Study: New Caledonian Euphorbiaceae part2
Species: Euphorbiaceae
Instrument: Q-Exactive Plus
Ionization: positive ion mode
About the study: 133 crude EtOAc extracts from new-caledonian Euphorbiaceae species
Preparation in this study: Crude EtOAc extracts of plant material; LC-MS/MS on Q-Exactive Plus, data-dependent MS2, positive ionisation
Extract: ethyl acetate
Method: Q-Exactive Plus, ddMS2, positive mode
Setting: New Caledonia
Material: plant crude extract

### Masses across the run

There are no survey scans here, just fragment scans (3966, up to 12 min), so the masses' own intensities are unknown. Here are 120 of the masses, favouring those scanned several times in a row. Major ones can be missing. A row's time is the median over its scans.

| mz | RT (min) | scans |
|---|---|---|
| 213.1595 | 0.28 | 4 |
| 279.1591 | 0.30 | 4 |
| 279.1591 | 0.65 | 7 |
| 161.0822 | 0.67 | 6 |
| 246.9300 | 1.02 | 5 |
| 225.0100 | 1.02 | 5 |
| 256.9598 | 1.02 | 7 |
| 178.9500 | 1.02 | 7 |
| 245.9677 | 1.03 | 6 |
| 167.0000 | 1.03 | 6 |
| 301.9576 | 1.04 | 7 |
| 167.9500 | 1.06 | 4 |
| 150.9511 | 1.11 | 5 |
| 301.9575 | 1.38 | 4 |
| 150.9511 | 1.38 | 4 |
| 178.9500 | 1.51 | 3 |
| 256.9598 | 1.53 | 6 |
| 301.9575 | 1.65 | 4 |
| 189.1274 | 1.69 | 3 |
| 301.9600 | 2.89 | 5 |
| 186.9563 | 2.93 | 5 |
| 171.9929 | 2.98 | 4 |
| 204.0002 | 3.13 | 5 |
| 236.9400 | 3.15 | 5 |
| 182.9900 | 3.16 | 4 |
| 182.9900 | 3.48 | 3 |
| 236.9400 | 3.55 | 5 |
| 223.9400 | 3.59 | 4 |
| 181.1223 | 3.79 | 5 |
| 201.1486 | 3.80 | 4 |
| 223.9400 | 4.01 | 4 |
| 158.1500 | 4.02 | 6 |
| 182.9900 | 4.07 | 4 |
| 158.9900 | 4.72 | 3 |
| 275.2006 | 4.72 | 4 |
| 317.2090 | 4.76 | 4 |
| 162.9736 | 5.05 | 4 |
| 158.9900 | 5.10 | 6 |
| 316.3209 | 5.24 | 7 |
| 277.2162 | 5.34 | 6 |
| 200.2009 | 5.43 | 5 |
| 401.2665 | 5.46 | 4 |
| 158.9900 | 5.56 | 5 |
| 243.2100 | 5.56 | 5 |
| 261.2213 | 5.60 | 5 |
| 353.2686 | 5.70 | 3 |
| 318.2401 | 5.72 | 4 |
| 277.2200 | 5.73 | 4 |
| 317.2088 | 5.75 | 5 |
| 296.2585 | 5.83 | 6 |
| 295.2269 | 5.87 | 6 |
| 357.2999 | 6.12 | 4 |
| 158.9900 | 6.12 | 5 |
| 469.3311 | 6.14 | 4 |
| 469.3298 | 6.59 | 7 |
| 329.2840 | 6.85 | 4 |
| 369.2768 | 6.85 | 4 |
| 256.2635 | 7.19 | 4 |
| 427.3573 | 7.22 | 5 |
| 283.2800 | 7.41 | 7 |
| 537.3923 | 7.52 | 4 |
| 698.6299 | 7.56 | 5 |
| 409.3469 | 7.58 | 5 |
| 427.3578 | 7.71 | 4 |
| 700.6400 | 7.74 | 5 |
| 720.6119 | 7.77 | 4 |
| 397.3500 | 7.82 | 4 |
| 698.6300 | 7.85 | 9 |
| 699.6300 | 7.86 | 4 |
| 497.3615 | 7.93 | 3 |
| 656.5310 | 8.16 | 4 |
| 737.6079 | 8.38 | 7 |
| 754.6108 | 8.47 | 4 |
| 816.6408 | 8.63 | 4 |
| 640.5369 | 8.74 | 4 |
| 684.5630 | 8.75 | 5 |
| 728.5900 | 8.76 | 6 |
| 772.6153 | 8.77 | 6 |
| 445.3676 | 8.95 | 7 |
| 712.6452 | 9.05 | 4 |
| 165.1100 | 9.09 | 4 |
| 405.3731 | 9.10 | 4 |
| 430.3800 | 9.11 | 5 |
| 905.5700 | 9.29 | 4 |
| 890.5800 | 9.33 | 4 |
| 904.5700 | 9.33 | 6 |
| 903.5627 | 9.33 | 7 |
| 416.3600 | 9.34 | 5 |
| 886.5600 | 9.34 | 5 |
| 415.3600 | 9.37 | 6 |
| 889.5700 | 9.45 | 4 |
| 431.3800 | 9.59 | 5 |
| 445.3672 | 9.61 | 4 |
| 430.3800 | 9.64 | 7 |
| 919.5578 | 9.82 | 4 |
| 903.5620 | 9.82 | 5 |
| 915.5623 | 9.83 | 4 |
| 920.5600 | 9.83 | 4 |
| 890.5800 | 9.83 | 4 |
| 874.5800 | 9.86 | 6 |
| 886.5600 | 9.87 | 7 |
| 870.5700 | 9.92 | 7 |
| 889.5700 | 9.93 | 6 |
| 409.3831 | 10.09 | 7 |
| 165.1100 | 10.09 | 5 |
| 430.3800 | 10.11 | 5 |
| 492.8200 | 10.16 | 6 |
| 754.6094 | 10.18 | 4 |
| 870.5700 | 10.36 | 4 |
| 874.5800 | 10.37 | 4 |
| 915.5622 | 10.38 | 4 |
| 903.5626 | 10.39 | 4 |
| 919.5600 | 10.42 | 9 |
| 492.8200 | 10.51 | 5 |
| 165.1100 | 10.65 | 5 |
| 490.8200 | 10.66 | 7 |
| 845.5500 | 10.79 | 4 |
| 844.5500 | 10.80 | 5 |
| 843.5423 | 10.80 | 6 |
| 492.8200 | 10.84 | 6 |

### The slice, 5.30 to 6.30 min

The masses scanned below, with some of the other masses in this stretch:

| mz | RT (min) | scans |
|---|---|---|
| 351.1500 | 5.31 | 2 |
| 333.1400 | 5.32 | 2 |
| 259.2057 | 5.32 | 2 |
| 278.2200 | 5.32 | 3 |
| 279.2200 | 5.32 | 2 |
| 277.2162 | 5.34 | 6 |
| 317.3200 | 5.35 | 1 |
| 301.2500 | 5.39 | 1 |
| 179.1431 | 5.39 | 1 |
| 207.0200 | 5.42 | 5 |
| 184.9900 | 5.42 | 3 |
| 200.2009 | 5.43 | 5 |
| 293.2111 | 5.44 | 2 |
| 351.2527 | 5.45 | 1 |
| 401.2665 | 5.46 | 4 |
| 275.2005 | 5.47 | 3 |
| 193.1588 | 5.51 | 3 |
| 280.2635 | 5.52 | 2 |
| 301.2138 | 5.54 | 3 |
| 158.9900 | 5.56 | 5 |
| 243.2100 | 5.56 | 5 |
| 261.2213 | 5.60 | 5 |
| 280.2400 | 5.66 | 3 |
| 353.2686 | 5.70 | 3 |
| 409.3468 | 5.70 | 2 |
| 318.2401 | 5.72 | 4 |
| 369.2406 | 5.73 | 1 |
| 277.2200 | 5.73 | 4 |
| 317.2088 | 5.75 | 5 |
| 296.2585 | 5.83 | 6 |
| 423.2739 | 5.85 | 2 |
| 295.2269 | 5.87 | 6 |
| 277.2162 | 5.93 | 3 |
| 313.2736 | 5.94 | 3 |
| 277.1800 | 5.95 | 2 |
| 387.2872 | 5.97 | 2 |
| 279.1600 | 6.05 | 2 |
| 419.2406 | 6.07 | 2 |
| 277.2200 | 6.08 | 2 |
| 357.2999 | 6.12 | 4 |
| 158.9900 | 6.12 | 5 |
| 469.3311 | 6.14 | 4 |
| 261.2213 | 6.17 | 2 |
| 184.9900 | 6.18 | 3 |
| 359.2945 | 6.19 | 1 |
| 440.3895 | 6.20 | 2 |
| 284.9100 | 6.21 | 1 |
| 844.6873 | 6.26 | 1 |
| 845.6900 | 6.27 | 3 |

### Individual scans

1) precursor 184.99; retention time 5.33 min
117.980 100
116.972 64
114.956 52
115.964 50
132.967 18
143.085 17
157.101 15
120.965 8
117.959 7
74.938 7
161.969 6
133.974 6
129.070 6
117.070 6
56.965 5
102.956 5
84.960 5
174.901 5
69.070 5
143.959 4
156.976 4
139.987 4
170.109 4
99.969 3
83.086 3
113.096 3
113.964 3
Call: Reads as inorganic or metal-containing ion.

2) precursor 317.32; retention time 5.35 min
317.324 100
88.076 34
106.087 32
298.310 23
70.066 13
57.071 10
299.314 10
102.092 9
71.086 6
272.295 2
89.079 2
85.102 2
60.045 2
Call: Low-mass fragments fit 106.087 C4H12NO2+, 102.092 C5H12NO+, 88.076 C4H10NO+, 85.102 C6H13+, 71.086 C5H11+, 70.066 C4H8N+. Often a marker: 70.066 (proline immonium); isomers are possible.

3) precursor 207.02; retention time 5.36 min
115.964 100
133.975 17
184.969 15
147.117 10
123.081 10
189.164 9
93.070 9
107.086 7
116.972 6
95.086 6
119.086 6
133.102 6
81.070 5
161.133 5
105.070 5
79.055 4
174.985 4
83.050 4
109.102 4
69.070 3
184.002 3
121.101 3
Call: Reads as inorganic or metal-containing ion. A better scan would help confirm this.

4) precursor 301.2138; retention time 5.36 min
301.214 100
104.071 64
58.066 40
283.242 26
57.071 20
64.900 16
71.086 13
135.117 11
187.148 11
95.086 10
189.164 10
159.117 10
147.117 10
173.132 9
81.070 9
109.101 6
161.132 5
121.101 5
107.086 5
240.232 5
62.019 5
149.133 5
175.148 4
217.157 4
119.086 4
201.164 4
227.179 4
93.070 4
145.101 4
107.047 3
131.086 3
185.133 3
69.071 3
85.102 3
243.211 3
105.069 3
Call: Low-mass fragments fit 149.133 C11H17+, 147.117 C11H15+, 135.117 C10H15+, 119.086 C9H11+, 109.101 C8H13+, 107.086 C8H11+, 104.071 C4H10NO2+, 95.086 C7H11+, 93.070 C7H9+, 81.070 C6H9+, 71.086 C5H11+, 69.071 C5H9+.

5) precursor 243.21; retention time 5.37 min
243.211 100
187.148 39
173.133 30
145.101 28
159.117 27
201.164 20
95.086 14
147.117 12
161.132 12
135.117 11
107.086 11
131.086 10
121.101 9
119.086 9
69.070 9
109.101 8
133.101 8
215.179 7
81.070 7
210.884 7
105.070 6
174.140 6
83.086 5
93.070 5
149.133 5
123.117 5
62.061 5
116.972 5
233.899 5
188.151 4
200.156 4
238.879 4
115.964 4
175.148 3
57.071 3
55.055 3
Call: Low-mass fragments fit 173.133 C13H17+, 161.132 C12H17+, 159.117 C12H15+, 149.133 C11H17+, 147.117 C11H15+, 145.101 C11H13+, 135.117 C10H15+, 133.101 C10H13+, 131.086 C10H11+, 123.117 C9H15+, 119.086 C9H11+, 109.101 C8H13+, 107.086 C8H11+, 105.070 C8H9+, 95.086 C7H11+, 93.070 C7H9+, 83.086 C6H11+, 81.070 C6H9+, 69.070 C5H9+, 55.055 C4H7+.

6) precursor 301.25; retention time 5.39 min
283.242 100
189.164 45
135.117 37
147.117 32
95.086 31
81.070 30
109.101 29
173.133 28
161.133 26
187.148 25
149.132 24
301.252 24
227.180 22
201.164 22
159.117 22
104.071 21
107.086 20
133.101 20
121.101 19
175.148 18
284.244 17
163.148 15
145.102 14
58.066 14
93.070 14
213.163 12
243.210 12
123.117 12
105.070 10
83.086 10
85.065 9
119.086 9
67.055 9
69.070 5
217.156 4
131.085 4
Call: Low-mass fragments fit 149.132 C11H17+, 135.117 C10H15+, 123.117 C9H15+, 109.101 C8H13+, 107.086 C8H11+, 104.071 C4H10NO2+, 95.086 C7H11+, 93.070 C7H9+, 85.065 C5H9O+, 83.086 C6H11+, 81.070 C6H9+, 69.070 C5H9+, 67.055 C5H7+, 58.066 C3H8N+.

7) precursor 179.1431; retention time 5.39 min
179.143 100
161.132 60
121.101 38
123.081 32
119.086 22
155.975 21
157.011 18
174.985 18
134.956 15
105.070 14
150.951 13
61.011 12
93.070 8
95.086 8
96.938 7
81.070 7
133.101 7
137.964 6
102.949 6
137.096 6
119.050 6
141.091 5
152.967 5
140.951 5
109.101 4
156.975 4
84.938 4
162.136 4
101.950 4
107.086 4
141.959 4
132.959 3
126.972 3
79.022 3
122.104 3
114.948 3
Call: Low-mass fragments fit 161.132 C12H17+, 137.096 C9H13O+, 133.101 C10H13+, 123.081 C8H11O+, 119.086 C9H11+, 109.101 C8H13+, 107.086 C8H11+, 105.070 C8H9+, 95.086 C7H11+, 93.070 C7H9+, 81.070 C6H9+.

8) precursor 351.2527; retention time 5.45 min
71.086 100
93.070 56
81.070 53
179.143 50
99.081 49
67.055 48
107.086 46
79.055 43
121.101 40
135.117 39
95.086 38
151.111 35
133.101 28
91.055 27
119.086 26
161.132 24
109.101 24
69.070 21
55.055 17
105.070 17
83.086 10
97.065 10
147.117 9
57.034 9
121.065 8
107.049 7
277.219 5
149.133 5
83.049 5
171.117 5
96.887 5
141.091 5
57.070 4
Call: C21H34O4, [M+H]+: 10-Gingerol or an isomer (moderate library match). C(CCCCCC)CCC(O)CC(=O)CCc1ccc(O)c(OC)c1 Branching and double-bond position are not determined by this spectrum.
Assigned peaks:
149.133 C11H17+
147.117 C11H15+
135.117 C10H15+
133.101 C10H13+
119.086 C9H11+
109.101 C8H13+
107.086 C8H11+
105.070 C8H9+
97.065 C6H9O+
95.086 C7H11+
93.070 C7H9+
91.055 C7H7+
83.086 C6H11+
83.049 C5H7O+
81.070 C6H9+
79.055 C6H7+
71.086 C5H11+
69.070 C5H9+
67.055 C5H7+
57.070 C4H9+
57.034 C3H5O+
55.055 C4H7+

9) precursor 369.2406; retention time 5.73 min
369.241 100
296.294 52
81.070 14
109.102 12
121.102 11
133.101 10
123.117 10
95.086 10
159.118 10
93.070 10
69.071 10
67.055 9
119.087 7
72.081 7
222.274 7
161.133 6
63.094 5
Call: Low-mass fragments fit 161.133 C12H17+, 133.101 C10H13+, 123.117 C9H15+, 109.102 C8H13+, 95.086 C7H11+, 93.070 C7H9+, 81.070 C6H9+, 72.081 C4H10N+.

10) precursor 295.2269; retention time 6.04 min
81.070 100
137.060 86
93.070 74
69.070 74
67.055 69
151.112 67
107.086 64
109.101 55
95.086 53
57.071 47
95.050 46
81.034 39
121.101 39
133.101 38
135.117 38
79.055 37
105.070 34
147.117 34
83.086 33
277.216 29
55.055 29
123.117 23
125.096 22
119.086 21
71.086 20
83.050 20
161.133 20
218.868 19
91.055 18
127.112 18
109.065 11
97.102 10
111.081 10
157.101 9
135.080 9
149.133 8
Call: FA 18:3;O, C18H30O3, [M+H]+ (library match). Only the carbons, unsaturation and extra oxygens of the chain are known.
Assigned peaks:
277.216 C18H29O2+ loss of H2O
161.133 C12H17+ loss of C6H14O3
157.101 C12H13+
151.112 C10H15O+ loss of C8H16O2
149.133 C11H17+ loss of C7H14O3
147.117 C11H15+ loss of C7H16O3
135.117 C10H15+ loss of C8H16O3
135.080 C9H11O+ loss of C9H20O2
133.101 C10H13+ loss of C8H18O3
125.096 C8H13O+ loss of C10H18O2
123.117 C9H15+ loss of C9H16O3
119.086 C9H11+ loss of C9H20O3
111.081 C7H11O+ loss of C11H20O2
109.101 C8H13+ loss of C10H18O3
109.065 C7H9O+ loss of C11H22O2
107.086 C8H11+ loss of C10H20O3
105.070 C8H9+ loss of C10H22O3
97.102 C7H13+ loss of C11H18O3
95.086 C7H11+
95.050 C6H7O+
93.070 C7H9+
91.055 C7H7+
83.086 C6H11+
83.050 C5H7O+
81.070 C6H9+
81.034 C5H5O+
79.055 C6H7+
71.086 C5H11+
69.070 C5H9+
67.055 C5H7+
57.071 C4H9+
55.055 C4H7+

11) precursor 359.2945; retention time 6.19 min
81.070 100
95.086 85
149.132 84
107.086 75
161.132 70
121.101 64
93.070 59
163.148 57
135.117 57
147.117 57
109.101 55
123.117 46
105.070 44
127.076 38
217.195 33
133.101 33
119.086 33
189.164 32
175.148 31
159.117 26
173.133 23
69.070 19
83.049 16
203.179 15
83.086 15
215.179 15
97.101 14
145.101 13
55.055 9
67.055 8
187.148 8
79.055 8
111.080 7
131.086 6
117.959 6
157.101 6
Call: Lithocholic acid, C24H40O3, [M+H-H2O]+, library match (level 2). SMILES C1CC2(C)C(CCC3C2CCC2(C)C(C(C)CCC(=O)O)CCC32)CC1O.
Assigned peaks:
217.195 C16H25+ loss of C8H14O2
203.179 C15H23+ loss of C9H16O2
189.164 C14H21+ loss of C10H18O2
187.148 C14H19+ loss of C10H20O2
175.148 C13H19+ loss of C11H20O2
173.133 C13H17+ loss of C11H22O2
163.148 C12H19+ loss of C12H20O2
161.132 C12H17+ loss of C12H22O2
159.117 C12H15+
149.132 C11H17+
147.117 C11H15+
145.101 C11H13+
135.117 C10H15+
133.101 C10H13+
131.086 C10H11+
123.117 C9H15+
119.086 C9H11+
109.101 C8H13+
107.086 C8H11+
105.070 C8H9+
97.101 C7H13+
95.086 C7H11+
93.070 C7H9+
83.086 C6H11+
81.070 C6H9+
79.055 C6H7+
69.070 C5H9+
67.055 C5H7+

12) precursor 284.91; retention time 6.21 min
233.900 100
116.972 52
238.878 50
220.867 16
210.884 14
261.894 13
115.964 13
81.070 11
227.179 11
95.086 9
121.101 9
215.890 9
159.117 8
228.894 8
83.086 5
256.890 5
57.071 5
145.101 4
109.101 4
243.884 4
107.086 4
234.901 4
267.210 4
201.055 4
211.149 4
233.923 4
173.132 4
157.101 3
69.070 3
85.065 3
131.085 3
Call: Reads as inorganic or metal-containing ion.

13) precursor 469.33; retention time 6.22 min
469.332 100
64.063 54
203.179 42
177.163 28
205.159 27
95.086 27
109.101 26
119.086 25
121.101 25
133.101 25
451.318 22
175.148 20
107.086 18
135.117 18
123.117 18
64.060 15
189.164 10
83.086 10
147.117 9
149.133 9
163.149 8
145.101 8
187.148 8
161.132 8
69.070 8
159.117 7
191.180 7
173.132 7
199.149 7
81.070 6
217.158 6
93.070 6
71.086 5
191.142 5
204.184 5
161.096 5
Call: Low-mass fragments fit 173.132 C13H17+, 163.149 C12H19+, 159.117 C12H15+, 149.133 C11H17+, 147.117 C11H15+, 135.117 C10H15+, 133.101 C10H13+, 123.117 C9H15+, 119.086 C9H11+, 109.101 C8H13+, 107.086 C8H11+, 95.086 C7H11+, 93.070 C7H9+, 83.086 C6H11+, 81.070 C6H9+, 71.086 C5H11+, 69.070 C5H9+.

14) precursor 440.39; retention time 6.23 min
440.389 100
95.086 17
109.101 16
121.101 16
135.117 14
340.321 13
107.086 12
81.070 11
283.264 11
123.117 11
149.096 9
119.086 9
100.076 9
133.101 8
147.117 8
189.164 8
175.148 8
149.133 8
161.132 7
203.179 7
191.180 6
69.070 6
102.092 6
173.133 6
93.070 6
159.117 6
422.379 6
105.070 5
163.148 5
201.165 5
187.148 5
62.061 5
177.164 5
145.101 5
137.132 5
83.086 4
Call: Low-mass fragments fit 173.133 C13H17+, 163.148 C12H19+, 161.132 C12H17+, 159.117 C12H15+, 149.133 C11H17+, 149.096 C10H13O+, 147.117 C11H15+, 145.101 C11H13+, 137.132 C10H17+, 135.117 C10H15+, 133.101 C10H13+, 123.117 C9H15+, 119.086 C9H11+, 109.101 C8H13+, 107.086 C8H11+, 105.070 C8H9+, 102.092 C5H12NO+, 100.076 C5H10NO+, 95.086 C7H11+, 93.070 C7H9+, 83.086 C6H11+, 81.070 C6H9+, 69.070 C5H9+, 62.061 C2H8NO+.

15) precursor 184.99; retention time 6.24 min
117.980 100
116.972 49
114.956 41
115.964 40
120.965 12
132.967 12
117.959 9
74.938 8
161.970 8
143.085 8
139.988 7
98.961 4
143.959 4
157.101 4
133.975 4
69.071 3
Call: Reads as inorganic or metal-containing ion.

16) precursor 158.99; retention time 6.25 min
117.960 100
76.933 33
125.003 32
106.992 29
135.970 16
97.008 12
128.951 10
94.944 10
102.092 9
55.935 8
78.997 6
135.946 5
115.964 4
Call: Reads as inorganic or metal-containing ion.

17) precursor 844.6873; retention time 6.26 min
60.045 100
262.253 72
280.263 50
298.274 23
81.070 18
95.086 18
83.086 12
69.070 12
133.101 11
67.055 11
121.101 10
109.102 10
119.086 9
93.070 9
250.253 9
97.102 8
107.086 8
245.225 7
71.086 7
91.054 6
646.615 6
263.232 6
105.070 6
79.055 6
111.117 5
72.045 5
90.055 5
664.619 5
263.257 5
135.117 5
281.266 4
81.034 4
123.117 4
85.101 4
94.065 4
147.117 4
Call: Low-mass fragments fit 133.101 C10H13+, 119.086 C9H11+, 111.117 C8H15+, 109.102 C8H13+, 107.086 C8H11+, 105.070 C8H9+, 97.102 C7H13+, 95.086 C7H11+, 93.070 C7H9+, 91.054 C7H7+, 90.055 C3H8NO2+, 83.086 C6H11+, 81.070 C6H9+, 79.055 C6H7+, 72.045 C3H6NO+, 69.070 C5H9+, 67.055 C5H7+.

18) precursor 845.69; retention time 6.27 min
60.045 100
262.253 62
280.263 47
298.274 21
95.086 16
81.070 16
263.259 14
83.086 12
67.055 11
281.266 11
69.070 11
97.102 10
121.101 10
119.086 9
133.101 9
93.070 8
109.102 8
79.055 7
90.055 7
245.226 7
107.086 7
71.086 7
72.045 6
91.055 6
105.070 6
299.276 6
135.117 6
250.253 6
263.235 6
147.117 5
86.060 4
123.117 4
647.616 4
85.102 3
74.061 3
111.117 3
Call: Probably HexCer 42:1;O4, C48H93NO10, as [M+H]+. The selected precursor is its M+1 isotope peak.

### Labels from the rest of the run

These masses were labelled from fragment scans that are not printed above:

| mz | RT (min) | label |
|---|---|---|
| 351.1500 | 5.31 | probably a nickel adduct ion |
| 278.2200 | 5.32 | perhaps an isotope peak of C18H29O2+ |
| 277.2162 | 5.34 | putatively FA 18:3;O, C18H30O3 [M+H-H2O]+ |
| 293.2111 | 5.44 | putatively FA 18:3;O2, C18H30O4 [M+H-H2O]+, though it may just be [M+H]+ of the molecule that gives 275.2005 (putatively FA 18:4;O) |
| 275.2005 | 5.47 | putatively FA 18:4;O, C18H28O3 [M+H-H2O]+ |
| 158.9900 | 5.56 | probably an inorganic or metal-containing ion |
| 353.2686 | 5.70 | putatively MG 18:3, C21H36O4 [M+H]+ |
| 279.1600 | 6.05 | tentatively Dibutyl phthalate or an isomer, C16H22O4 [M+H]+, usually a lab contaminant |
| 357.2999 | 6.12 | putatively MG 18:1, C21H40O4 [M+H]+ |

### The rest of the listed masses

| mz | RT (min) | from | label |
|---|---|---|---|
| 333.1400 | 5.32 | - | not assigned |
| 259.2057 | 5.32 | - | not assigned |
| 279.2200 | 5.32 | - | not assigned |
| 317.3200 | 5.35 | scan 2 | not assigned |
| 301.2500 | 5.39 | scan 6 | not assigned |
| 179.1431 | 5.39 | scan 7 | not assigned |
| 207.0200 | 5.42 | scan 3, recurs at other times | probably an inorganic or metal-containing ion (perhaps background, or a peak's tail) |
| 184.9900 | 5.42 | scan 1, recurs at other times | probably an inorganic or metal-containing ion (perhaps background, or a peak's tail) |
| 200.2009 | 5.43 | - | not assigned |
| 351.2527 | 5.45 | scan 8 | tentatively 10-Gingerol or an isomer, C21H34O4 [M+H]+ |
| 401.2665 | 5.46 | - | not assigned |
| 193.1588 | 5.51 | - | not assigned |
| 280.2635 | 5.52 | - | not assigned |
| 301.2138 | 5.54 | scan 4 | not assigned |
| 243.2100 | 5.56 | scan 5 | not assigned |
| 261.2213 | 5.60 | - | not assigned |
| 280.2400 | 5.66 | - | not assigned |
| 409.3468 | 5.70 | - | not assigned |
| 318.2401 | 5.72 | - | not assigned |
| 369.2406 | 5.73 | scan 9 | not assigned |
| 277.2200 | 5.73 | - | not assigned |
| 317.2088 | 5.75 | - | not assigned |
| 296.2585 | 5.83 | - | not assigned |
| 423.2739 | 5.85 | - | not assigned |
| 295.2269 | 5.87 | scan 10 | putatively FA 18:3;O, C18H30O3 [M+H]+ |
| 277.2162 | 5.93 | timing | probably [M+H-H2O]+ of the molecule that gives 295.2269 (putatively FA 18:3;O) |
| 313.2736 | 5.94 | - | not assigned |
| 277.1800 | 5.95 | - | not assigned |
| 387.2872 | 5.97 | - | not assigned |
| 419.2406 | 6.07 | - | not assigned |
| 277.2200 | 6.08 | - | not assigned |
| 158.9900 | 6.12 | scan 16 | probably an inorganic or metal-containing ion |
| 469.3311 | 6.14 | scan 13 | not assigned |
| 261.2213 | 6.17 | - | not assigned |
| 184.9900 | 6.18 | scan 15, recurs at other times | probably an inorganic or metal-containing ion (perhaps background, or a peak's tail) |
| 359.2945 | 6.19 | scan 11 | putatively Lithocholic acid, C24H40O3 [M+H-H2O]+ |
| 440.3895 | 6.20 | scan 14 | not assigned |
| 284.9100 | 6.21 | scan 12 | probably an inorganic or metal-containing ion |
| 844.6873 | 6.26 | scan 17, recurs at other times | not assigned (perhaps background, or a peak's tail) |
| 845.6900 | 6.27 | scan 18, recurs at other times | perhaps an isotope peak of C48H94NO10+ (perhaps background, or a peak's tail) |

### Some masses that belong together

- At 5.87 min, 2 masses probably come from one molecule, putatively FA 18:3;O (C18H30O3): 295.2269 [M+H]+ and 277.2162 [M+H-H2O]+.